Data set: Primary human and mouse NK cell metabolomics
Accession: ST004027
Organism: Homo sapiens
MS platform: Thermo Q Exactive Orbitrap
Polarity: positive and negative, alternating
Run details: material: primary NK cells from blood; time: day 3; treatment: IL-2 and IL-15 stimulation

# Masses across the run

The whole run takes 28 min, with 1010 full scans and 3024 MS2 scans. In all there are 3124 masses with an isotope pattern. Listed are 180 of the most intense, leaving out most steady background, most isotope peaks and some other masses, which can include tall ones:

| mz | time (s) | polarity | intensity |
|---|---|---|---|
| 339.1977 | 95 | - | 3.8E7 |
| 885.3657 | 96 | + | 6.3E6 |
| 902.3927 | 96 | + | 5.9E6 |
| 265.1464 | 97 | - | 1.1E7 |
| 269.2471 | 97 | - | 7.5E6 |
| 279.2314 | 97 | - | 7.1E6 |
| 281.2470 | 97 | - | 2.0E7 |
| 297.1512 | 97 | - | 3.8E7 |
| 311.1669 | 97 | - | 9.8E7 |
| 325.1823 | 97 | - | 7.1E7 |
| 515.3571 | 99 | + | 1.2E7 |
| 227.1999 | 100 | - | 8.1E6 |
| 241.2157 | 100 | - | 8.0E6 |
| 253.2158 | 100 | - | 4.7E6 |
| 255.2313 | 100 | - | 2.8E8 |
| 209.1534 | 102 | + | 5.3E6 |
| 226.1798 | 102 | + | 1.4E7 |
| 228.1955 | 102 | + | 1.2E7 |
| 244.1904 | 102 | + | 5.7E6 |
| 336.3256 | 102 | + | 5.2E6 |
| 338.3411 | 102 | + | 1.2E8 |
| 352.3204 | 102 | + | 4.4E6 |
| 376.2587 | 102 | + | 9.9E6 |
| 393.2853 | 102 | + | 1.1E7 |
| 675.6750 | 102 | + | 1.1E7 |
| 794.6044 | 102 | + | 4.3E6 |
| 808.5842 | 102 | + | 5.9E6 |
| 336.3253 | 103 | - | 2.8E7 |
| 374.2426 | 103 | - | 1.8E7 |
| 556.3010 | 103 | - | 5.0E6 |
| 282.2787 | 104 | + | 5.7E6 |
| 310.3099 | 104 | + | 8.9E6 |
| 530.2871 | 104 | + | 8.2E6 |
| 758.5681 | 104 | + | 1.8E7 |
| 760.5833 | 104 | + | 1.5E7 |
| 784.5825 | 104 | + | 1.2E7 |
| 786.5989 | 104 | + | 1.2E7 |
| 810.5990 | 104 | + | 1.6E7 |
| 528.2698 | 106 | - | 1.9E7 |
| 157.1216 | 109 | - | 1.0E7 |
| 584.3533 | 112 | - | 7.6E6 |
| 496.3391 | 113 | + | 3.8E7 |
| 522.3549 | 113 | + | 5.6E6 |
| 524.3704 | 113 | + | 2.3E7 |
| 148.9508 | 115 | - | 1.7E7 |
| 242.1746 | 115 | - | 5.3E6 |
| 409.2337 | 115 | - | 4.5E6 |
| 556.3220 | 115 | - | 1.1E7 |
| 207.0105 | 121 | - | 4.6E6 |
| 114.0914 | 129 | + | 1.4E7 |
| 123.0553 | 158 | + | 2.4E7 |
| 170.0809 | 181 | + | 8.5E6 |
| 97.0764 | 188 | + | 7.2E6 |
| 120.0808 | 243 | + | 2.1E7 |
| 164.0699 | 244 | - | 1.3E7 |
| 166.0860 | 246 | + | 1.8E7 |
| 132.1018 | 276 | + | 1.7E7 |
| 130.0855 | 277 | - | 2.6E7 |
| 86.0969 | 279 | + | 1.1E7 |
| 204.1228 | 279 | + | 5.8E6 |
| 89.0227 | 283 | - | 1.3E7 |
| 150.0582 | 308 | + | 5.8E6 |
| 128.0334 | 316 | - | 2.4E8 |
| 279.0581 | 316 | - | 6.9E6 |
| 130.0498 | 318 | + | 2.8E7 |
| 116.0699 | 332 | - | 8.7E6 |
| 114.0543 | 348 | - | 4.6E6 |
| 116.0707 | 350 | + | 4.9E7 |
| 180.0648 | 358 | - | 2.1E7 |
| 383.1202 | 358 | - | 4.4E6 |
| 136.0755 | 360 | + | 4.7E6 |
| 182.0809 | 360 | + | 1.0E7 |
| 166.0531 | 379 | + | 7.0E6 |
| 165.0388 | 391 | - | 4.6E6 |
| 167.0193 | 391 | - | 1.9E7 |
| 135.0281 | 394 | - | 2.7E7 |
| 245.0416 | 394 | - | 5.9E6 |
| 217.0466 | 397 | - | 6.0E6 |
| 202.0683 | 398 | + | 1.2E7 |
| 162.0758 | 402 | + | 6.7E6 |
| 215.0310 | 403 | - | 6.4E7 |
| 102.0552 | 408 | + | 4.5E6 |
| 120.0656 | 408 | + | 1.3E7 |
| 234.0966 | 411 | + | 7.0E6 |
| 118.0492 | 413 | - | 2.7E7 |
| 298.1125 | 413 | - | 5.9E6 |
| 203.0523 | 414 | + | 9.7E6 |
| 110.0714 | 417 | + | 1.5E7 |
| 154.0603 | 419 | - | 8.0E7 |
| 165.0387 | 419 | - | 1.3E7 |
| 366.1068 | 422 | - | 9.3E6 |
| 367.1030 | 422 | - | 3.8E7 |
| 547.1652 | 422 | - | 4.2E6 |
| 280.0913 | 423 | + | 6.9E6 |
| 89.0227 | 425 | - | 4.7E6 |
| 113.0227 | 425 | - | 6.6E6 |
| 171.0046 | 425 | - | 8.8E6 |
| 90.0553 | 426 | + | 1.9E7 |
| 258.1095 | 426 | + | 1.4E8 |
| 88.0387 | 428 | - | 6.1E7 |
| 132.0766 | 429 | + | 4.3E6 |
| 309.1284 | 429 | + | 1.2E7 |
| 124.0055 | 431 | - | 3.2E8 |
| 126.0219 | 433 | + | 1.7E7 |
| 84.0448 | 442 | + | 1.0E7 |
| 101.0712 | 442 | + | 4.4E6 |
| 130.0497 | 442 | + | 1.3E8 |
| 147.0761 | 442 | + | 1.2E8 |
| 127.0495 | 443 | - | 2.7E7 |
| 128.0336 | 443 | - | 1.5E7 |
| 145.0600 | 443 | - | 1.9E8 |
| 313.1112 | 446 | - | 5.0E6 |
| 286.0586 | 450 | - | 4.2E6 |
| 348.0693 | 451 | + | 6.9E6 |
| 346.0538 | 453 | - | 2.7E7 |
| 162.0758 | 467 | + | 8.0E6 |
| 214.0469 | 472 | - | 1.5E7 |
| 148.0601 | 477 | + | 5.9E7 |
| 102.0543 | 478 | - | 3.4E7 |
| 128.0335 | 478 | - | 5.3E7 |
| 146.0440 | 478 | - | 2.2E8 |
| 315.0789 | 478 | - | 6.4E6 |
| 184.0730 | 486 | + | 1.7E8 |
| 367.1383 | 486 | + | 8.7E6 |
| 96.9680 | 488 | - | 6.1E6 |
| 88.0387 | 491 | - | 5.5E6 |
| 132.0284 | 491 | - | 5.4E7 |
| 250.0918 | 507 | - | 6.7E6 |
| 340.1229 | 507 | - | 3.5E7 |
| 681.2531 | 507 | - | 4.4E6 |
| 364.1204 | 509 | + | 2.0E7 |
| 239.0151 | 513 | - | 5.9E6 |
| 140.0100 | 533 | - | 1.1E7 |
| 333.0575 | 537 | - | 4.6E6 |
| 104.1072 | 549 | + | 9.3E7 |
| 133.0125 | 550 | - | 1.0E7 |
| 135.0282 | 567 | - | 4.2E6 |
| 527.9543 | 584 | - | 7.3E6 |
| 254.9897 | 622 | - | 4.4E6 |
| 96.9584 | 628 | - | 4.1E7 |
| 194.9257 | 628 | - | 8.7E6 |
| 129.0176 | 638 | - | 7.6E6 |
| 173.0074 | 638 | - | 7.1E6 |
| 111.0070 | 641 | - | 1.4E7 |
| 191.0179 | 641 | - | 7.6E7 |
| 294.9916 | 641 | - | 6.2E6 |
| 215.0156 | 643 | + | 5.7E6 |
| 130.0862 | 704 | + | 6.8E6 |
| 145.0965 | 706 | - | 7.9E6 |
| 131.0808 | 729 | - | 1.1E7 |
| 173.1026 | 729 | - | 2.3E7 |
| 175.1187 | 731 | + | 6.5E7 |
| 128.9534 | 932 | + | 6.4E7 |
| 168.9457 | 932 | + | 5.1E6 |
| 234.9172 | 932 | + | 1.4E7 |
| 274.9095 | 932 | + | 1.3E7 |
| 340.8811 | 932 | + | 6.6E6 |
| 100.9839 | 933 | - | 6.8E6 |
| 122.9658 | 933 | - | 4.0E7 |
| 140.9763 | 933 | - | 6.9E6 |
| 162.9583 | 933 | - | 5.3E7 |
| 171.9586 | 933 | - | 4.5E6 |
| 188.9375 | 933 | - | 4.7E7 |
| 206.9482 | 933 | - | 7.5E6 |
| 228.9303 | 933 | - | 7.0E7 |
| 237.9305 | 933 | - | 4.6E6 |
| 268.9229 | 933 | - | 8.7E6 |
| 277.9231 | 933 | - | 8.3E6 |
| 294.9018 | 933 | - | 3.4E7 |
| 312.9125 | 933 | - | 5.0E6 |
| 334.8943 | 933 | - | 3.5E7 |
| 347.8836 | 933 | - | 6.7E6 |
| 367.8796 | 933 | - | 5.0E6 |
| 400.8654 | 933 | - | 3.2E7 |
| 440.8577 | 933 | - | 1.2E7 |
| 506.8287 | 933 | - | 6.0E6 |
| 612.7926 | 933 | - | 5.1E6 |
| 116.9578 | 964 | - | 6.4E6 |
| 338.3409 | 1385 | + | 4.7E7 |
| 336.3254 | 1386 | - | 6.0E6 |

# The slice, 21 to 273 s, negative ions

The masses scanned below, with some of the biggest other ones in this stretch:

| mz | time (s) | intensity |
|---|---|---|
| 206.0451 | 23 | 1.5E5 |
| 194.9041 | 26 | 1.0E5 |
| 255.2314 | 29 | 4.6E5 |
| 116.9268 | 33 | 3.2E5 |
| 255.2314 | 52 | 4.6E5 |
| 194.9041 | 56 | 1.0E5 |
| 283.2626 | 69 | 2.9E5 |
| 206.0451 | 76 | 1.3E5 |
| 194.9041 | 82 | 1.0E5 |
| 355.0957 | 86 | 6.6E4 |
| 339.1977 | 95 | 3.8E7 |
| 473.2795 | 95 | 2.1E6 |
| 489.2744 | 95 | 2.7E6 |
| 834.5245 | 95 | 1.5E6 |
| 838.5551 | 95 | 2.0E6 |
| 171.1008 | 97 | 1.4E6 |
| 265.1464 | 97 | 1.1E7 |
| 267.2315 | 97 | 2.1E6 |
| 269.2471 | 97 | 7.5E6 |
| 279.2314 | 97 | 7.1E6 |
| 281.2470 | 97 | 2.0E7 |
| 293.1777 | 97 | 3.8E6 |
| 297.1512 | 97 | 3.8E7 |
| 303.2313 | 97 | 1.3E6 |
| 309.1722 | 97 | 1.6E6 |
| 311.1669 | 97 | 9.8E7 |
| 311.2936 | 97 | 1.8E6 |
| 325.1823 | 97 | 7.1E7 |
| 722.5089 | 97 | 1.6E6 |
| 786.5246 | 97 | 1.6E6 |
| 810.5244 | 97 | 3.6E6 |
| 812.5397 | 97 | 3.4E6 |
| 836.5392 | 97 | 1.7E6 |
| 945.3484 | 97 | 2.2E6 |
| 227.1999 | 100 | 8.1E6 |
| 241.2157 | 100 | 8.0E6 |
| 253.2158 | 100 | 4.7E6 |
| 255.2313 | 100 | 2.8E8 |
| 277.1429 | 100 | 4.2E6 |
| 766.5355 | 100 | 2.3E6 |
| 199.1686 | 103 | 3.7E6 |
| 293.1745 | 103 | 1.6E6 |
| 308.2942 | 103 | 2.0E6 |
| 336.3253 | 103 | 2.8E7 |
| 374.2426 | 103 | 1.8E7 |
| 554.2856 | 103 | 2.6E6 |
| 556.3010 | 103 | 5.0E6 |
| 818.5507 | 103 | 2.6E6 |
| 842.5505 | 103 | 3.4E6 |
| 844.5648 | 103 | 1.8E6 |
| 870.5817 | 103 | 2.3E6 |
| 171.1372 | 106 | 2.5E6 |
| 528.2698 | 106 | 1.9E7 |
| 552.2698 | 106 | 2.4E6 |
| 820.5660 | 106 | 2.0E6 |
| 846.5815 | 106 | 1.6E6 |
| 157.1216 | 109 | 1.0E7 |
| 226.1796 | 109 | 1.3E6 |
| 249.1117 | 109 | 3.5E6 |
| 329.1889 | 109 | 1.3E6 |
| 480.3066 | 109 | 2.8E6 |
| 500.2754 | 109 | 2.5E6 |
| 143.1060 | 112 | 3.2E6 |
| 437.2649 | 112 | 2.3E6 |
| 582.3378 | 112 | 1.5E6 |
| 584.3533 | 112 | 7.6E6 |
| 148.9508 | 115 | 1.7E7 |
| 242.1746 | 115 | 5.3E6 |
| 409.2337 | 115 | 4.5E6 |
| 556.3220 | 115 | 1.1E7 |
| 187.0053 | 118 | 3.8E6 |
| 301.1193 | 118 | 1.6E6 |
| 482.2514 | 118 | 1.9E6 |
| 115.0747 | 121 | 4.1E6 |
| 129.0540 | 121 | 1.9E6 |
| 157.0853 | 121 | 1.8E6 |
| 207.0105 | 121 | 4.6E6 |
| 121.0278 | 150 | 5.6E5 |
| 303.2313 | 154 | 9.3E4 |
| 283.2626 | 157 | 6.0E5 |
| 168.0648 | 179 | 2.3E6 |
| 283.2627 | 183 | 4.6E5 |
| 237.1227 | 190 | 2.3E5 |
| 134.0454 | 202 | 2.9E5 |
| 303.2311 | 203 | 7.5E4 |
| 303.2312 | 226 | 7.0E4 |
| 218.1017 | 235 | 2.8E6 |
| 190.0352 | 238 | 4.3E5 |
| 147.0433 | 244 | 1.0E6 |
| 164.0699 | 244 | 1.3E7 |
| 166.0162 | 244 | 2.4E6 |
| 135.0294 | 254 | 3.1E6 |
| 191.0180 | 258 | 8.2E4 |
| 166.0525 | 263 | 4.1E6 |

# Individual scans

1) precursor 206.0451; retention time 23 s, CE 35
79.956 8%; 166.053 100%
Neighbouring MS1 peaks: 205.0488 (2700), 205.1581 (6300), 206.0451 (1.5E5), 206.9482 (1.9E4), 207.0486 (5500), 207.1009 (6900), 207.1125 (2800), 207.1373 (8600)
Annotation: Ranked ion formulas (unconfirmed): C10H8NO4-, score 0.95. If right, neutral C10H9NO4, [M-H]-. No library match.

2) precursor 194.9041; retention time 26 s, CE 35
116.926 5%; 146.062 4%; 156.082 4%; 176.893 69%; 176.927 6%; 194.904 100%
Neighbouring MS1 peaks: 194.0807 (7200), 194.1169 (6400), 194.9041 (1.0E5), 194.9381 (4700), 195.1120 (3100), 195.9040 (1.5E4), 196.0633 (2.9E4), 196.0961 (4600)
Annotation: Reads as inorganic or metal-containing ion.

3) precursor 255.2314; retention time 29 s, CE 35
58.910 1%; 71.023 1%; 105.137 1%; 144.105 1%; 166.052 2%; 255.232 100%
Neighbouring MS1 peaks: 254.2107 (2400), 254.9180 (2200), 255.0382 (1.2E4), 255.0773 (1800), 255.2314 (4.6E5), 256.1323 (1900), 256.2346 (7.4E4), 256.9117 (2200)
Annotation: Ion formula probably C16H31O2-.

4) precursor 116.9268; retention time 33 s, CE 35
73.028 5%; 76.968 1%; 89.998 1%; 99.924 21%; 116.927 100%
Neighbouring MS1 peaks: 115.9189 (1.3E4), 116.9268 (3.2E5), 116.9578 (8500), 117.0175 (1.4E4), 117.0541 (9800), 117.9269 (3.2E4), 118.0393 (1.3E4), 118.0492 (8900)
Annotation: Reads as inorganic or metal-containing ion.

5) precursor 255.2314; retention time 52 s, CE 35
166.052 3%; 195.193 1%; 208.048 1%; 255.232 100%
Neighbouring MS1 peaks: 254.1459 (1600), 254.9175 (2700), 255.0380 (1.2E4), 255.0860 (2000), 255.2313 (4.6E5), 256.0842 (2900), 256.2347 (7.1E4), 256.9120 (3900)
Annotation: Ion formula probably C16H31O2-.

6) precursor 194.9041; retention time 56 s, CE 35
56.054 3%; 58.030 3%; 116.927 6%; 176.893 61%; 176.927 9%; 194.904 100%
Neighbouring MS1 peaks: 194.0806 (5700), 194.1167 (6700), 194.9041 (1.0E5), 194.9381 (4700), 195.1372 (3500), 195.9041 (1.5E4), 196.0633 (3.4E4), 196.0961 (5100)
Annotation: Reads as inorganic or metal-containing ion.

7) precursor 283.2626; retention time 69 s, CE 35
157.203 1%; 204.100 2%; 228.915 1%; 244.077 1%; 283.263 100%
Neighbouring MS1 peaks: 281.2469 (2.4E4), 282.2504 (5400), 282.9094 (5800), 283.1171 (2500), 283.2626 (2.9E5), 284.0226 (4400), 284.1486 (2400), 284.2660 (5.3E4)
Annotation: Ion formula probably C18H35O2-.

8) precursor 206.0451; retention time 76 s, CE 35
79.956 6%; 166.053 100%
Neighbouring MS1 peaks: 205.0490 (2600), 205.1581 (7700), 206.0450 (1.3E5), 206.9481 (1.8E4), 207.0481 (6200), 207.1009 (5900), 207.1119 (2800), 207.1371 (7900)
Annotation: Ranked ion formulas (unconfirmed): C10H8NO4-, score 0.68. If right, neutral C10H9NO4, [M-H]-. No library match.

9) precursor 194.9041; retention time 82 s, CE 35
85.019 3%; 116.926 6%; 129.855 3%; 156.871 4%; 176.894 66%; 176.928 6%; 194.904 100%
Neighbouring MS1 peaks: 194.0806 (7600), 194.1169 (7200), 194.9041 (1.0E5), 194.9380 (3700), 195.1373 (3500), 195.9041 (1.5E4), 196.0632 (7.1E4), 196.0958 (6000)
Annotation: Reads as inorganic or metal-containing ion.

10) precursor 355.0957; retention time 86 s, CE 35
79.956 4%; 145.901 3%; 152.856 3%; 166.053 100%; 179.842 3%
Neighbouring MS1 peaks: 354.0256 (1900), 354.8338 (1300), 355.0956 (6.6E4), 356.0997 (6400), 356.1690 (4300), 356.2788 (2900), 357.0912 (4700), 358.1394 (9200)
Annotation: Ranked ion formulas (unconfirmed): C15H19N2O6S-, score 0.27. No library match.

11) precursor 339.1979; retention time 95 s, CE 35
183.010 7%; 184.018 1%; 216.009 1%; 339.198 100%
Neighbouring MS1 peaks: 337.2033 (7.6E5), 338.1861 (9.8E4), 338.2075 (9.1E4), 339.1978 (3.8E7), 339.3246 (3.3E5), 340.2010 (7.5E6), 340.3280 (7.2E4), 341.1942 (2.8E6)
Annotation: The ion is C19H31O3S-. A better scan would help confirm this.

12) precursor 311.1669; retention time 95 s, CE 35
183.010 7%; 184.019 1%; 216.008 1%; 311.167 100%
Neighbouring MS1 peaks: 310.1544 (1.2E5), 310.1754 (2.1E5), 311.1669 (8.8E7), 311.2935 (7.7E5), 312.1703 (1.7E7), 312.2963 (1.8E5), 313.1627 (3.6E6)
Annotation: The ion is C17H27O3S-. A better scan would help confirm this.

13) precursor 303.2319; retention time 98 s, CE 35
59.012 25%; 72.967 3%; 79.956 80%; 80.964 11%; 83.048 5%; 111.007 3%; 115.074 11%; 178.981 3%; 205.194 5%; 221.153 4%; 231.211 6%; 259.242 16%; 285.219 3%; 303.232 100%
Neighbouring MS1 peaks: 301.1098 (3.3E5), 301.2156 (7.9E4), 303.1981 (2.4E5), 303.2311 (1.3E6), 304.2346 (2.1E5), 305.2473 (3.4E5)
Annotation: The ion is C20H31O2-.

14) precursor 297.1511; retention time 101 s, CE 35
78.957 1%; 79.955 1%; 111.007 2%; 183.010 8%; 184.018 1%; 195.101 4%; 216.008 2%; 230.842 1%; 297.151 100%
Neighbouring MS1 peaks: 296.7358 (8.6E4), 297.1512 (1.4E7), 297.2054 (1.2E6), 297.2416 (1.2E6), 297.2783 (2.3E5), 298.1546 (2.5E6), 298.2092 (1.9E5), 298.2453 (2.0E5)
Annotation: Reads as metal adduct ion.

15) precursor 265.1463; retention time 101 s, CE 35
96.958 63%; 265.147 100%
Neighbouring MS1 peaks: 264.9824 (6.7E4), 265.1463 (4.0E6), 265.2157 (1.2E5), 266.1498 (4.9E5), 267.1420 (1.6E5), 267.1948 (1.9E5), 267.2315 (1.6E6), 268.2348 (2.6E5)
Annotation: Ion formula probably C12H25O4S-.

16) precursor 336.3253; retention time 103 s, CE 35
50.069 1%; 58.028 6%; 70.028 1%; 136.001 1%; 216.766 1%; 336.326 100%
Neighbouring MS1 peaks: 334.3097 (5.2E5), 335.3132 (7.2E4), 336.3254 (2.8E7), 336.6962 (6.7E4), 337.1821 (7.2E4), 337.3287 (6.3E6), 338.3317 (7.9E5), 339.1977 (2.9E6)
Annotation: Ion formula probably C22H42NO-.

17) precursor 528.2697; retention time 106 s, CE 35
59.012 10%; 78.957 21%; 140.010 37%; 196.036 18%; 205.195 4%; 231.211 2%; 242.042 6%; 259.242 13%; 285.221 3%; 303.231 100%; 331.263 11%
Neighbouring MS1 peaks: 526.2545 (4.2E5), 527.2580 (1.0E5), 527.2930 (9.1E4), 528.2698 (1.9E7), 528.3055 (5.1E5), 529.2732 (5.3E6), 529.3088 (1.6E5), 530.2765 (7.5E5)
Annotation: Ranked ion formulas (unconfirmed): C28H38N3O7-, score 0.08. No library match.

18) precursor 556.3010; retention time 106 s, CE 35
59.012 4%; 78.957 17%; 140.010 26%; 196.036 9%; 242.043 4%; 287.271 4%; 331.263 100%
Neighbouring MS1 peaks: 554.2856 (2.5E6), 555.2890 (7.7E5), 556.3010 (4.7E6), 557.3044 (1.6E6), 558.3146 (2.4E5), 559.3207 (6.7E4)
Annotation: Ranked ion formulas (unconfirmed): C30H42N3O7-, score 0.10. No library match.

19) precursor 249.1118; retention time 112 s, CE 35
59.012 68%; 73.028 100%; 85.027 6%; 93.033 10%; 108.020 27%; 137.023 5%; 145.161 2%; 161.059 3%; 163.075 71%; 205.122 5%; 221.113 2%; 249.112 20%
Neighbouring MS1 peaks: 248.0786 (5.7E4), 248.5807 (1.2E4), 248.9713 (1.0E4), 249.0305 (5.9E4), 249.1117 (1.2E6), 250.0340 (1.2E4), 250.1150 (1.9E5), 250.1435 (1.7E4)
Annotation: Low-mass fragments fit 108.020 C4H2N3O-. Ranked ion formulas (unconfirmed): C10H13N6O2-, score 0.09. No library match.

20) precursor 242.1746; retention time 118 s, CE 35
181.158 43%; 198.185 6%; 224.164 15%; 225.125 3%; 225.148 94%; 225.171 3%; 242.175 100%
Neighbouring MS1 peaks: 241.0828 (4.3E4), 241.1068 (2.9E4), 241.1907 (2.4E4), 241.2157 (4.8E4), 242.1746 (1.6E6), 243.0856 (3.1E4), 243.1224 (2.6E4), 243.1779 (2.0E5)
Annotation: Ion formula probably C13H24NO3-. This spectrum alone may not be enough to confirm it.

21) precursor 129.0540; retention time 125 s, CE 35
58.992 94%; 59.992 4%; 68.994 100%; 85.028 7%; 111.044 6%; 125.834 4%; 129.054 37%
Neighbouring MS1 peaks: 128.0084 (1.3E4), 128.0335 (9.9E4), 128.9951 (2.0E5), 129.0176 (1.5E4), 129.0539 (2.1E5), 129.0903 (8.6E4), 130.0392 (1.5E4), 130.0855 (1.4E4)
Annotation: Likely formula C6H10O3 ([M-H]-, ion C6H9O3-). The spectrum may be mixed.

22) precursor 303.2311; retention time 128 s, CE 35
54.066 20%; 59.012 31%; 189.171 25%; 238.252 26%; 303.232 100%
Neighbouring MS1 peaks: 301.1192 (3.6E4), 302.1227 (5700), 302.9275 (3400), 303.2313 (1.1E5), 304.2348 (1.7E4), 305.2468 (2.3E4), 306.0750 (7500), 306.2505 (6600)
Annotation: Ion formula probably C20H31O2-.

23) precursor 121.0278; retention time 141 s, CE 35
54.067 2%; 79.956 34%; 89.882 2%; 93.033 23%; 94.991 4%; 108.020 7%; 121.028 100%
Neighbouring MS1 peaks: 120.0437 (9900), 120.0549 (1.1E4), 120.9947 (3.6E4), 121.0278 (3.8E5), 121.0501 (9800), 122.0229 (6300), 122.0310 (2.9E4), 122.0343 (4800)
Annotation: Precursor loses CO to 93.033. Low-mass fragments fit 108.020 C4H2N3O-. Formula: undetermined. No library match.

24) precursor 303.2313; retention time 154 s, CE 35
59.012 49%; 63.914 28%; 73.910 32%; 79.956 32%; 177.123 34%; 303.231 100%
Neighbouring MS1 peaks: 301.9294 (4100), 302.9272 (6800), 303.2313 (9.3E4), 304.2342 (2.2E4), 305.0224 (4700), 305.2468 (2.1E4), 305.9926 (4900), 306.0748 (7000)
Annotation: Ion formula probably C20H31O2-. Some main peaks are unassigned, so the spectrum may be mixed.

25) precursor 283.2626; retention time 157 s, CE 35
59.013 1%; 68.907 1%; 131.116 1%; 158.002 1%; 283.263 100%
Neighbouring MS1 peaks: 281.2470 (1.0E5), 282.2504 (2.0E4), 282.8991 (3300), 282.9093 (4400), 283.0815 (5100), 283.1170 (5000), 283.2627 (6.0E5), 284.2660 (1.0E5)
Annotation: Ion formula probably C18H35O2-.

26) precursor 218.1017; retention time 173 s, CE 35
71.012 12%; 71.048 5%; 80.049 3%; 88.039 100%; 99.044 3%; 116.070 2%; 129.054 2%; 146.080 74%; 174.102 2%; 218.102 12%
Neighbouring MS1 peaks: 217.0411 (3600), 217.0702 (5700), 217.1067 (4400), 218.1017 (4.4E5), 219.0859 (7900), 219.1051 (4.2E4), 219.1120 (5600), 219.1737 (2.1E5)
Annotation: Best structure, with high confidence: pantothenic acid, CC(C)(CO)C(O)C(=O)NCCC(=O)O (C9H17NO5, [M-H]-).

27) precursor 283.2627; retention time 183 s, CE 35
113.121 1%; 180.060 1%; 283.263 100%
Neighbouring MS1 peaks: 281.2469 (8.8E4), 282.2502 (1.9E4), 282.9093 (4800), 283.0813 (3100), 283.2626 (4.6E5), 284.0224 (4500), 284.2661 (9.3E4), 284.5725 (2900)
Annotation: Ion formula probably C18H35O2-. A better scan would help confirm this.

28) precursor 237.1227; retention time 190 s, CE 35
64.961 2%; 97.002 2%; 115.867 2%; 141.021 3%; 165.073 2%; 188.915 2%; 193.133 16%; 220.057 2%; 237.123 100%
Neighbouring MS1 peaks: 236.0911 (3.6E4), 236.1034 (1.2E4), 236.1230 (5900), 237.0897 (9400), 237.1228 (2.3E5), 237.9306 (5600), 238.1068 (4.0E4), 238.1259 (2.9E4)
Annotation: Ion formula probably C12H17N2O3-. A better scan would help confirm this.

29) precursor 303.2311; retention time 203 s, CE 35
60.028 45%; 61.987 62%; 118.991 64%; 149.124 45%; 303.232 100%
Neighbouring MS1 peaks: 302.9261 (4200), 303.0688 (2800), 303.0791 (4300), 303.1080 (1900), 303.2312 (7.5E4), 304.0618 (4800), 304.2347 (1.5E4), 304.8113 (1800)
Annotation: Ion formula probably C20H31O2-. Some main peaks are unassigned, so the spectrum may be mixed.

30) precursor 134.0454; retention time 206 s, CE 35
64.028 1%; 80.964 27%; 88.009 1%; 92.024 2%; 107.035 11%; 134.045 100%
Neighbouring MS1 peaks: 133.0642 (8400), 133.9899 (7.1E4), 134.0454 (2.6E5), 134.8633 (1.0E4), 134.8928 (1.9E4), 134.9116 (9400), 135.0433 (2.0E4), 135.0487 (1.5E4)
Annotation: Precursor loses HCN to 107.035. Low-mass fragments fit 107.035 C3H7O4-. Formula: undetermined. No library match.

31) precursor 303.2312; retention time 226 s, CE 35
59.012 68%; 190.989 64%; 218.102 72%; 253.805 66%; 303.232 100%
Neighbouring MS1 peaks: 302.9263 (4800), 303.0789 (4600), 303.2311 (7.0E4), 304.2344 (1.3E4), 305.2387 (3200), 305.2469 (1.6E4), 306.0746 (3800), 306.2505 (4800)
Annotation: Ion formula probably C20H31O2-. Some main peaks are unassigned, so the spectrum may be mixed.

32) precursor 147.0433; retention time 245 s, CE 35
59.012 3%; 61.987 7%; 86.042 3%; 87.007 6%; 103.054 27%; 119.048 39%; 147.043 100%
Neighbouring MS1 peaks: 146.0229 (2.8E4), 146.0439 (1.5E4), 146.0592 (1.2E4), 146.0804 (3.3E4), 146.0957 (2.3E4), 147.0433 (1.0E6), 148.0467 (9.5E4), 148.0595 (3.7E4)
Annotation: Precursor loses CO to 119.048, CO2 to 103.054. Formula: undetermined. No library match.

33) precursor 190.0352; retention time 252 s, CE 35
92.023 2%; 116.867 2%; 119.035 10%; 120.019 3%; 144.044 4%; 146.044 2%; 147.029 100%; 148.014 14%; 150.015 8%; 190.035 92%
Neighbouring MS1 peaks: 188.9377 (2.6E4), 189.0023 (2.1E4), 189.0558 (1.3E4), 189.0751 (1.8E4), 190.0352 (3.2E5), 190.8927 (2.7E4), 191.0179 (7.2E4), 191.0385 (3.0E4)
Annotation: Precursor loses HNCO to 147.029. Ranked ion formulas (unconfirmed): C6H8NO6-, score 0.74. If right, neutral C6H9NO6, [M-H]-. Under C6H8NO6-: assigned product ions: 147.029 C5H7O5-, 119.035 C4H7O4-. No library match.

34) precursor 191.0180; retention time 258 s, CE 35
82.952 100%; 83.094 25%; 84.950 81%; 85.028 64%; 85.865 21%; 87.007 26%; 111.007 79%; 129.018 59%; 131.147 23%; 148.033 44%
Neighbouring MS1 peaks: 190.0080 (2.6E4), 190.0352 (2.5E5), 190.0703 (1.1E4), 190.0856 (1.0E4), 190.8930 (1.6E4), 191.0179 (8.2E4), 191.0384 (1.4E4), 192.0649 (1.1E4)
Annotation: Ion formula probably C6H7O7-. Some main peaks are unassigned, so the spectrum may be mixed.

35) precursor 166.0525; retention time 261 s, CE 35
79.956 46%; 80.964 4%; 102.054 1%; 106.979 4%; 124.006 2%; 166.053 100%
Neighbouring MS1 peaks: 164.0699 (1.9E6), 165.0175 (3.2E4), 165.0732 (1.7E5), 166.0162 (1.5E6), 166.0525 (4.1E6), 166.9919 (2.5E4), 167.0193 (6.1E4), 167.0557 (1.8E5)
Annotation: Reads as inorganic or metal-containing ion. A better scan would help confirm this.

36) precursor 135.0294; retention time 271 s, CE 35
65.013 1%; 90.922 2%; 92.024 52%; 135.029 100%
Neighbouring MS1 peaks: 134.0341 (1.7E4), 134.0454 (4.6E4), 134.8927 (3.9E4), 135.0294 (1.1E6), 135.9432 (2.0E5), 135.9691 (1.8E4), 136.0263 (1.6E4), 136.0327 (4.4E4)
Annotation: Ion formula probably C4H7O5-. This spectrum alone may not be enough to confirm it.

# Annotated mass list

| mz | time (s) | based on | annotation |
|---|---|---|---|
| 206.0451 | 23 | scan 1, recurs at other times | unknown (perhaps background, or a peak's tail) |
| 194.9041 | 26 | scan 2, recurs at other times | probably an inorganic or metal-containing ion (perhaps background, or a peak's tail) |
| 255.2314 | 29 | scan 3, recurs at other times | tentatively C16H31O2- (perhaps background, or a peak's tail) |
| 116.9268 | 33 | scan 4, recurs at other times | probably an inorganic or metal-containing ion (perhaps background, or a peak's tail) |
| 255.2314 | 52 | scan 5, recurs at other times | tentatively C16H31O2- (perhaps background, or a peak's tail) |
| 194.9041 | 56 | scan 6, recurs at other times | probably an inorganic or metal-containing ion (perhaps background, or a peak's tail) |
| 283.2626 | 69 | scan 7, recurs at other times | tentatively C18H35O2- (perhaps background, or a peak's tail) |
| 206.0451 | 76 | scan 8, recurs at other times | unknown (perhaps background, or a peak's tail) |
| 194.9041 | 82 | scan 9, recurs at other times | probably an inorganic or metal-containing ion (perhaps background, or a peak's tail) |
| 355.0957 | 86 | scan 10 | unknown |
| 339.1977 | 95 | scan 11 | probably C19H31O3S- |
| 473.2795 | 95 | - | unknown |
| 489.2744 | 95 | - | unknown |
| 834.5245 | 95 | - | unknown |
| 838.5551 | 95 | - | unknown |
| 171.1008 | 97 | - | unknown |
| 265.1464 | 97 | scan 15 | tentatively C12H25O4S- |
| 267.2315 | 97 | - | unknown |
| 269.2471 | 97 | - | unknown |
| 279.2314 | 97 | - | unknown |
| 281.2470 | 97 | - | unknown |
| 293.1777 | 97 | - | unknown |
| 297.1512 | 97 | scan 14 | probably a metal adduct ion |
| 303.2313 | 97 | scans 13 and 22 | probably C20H31O2- |
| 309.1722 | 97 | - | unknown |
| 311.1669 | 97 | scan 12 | probably C17H27O3S- |
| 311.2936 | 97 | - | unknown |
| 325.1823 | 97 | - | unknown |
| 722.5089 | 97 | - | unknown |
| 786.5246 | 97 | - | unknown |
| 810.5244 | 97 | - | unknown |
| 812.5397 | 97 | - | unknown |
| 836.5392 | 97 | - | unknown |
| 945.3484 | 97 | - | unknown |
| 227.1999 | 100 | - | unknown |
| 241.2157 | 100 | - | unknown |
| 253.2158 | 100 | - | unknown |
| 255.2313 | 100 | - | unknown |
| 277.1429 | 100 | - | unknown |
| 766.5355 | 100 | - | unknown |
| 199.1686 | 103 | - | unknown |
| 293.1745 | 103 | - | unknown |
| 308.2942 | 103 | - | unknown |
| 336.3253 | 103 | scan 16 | tentatively C22H42NO- |
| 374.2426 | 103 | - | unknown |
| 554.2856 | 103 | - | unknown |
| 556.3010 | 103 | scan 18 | unknown |
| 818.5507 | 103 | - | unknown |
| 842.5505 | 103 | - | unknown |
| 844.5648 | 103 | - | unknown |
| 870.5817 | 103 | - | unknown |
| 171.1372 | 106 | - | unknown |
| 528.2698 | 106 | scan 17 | unknown |
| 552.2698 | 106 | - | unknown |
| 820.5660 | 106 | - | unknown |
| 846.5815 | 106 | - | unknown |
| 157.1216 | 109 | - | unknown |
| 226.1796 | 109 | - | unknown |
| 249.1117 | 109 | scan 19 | unknown |
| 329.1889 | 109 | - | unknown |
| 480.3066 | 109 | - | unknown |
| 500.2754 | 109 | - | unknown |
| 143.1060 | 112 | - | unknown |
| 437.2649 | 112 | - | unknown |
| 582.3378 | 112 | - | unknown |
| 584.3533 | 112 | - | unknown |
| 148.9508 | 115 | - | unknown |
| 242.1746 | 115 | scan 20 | tentatively C13H24NO3- |
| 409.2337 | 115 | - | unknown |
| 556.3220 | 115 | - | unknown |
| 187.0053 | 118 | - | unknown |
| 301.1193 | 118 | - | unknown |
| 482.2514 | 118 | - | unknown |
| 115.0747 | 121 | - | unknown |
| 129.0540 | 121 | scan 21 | probably C6H10O3 [M-H]- (the spectrum may be mixed) |
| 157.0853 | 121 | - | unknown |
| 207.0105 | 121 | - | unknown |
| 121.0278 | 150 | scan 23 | unknown |
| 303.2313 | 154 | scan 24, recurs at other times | tentatively C20H31O2- (the spectrum may be mixed) (perhaps background, or a peak's tail) |
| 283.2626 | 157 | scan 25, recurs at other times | tentatively C18H35O2- (perhaps background, or a peak's tail) |
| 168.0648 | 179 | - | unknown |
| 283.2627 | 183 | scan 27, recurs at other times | tentatively C18H35O2- (perhaps background, or a peak's tail) |
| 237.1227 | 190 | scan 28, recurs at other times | tentatively C12H17N2O3- (perhaps background, or a peak's tail) |
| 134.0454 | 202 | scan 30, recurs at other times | unknown (perhaps background, or a peak's tail) |
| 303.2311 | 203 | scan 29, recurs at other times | tentatively C20H31O2- (the spectrum may be mixed) (perhaps background, or a peak's tail) |
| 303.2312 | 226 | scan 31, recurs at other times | tentatively C20H31O2- (the spectrum may be mixed) (perhaps background, or a peak's tail) |
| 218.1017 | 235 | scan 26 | likely pantothenic acid, C9H17NO5 [M-H]- |
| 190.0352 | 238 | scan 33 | unknown |
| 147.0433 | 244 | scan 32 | unknown |
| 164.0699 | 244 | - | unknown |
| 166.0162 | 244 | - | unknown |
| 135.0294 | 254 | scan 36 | tentatively C4H7O5- |
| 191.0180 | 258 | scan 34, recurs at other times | tentatively C6H7O7- (the spectrum may be mixed) (perhaps background, or a peak's tail) |
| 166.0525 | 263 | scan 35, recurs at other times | probably an inorganic or metal-containing ion (perhaps background, or a peak's tail) |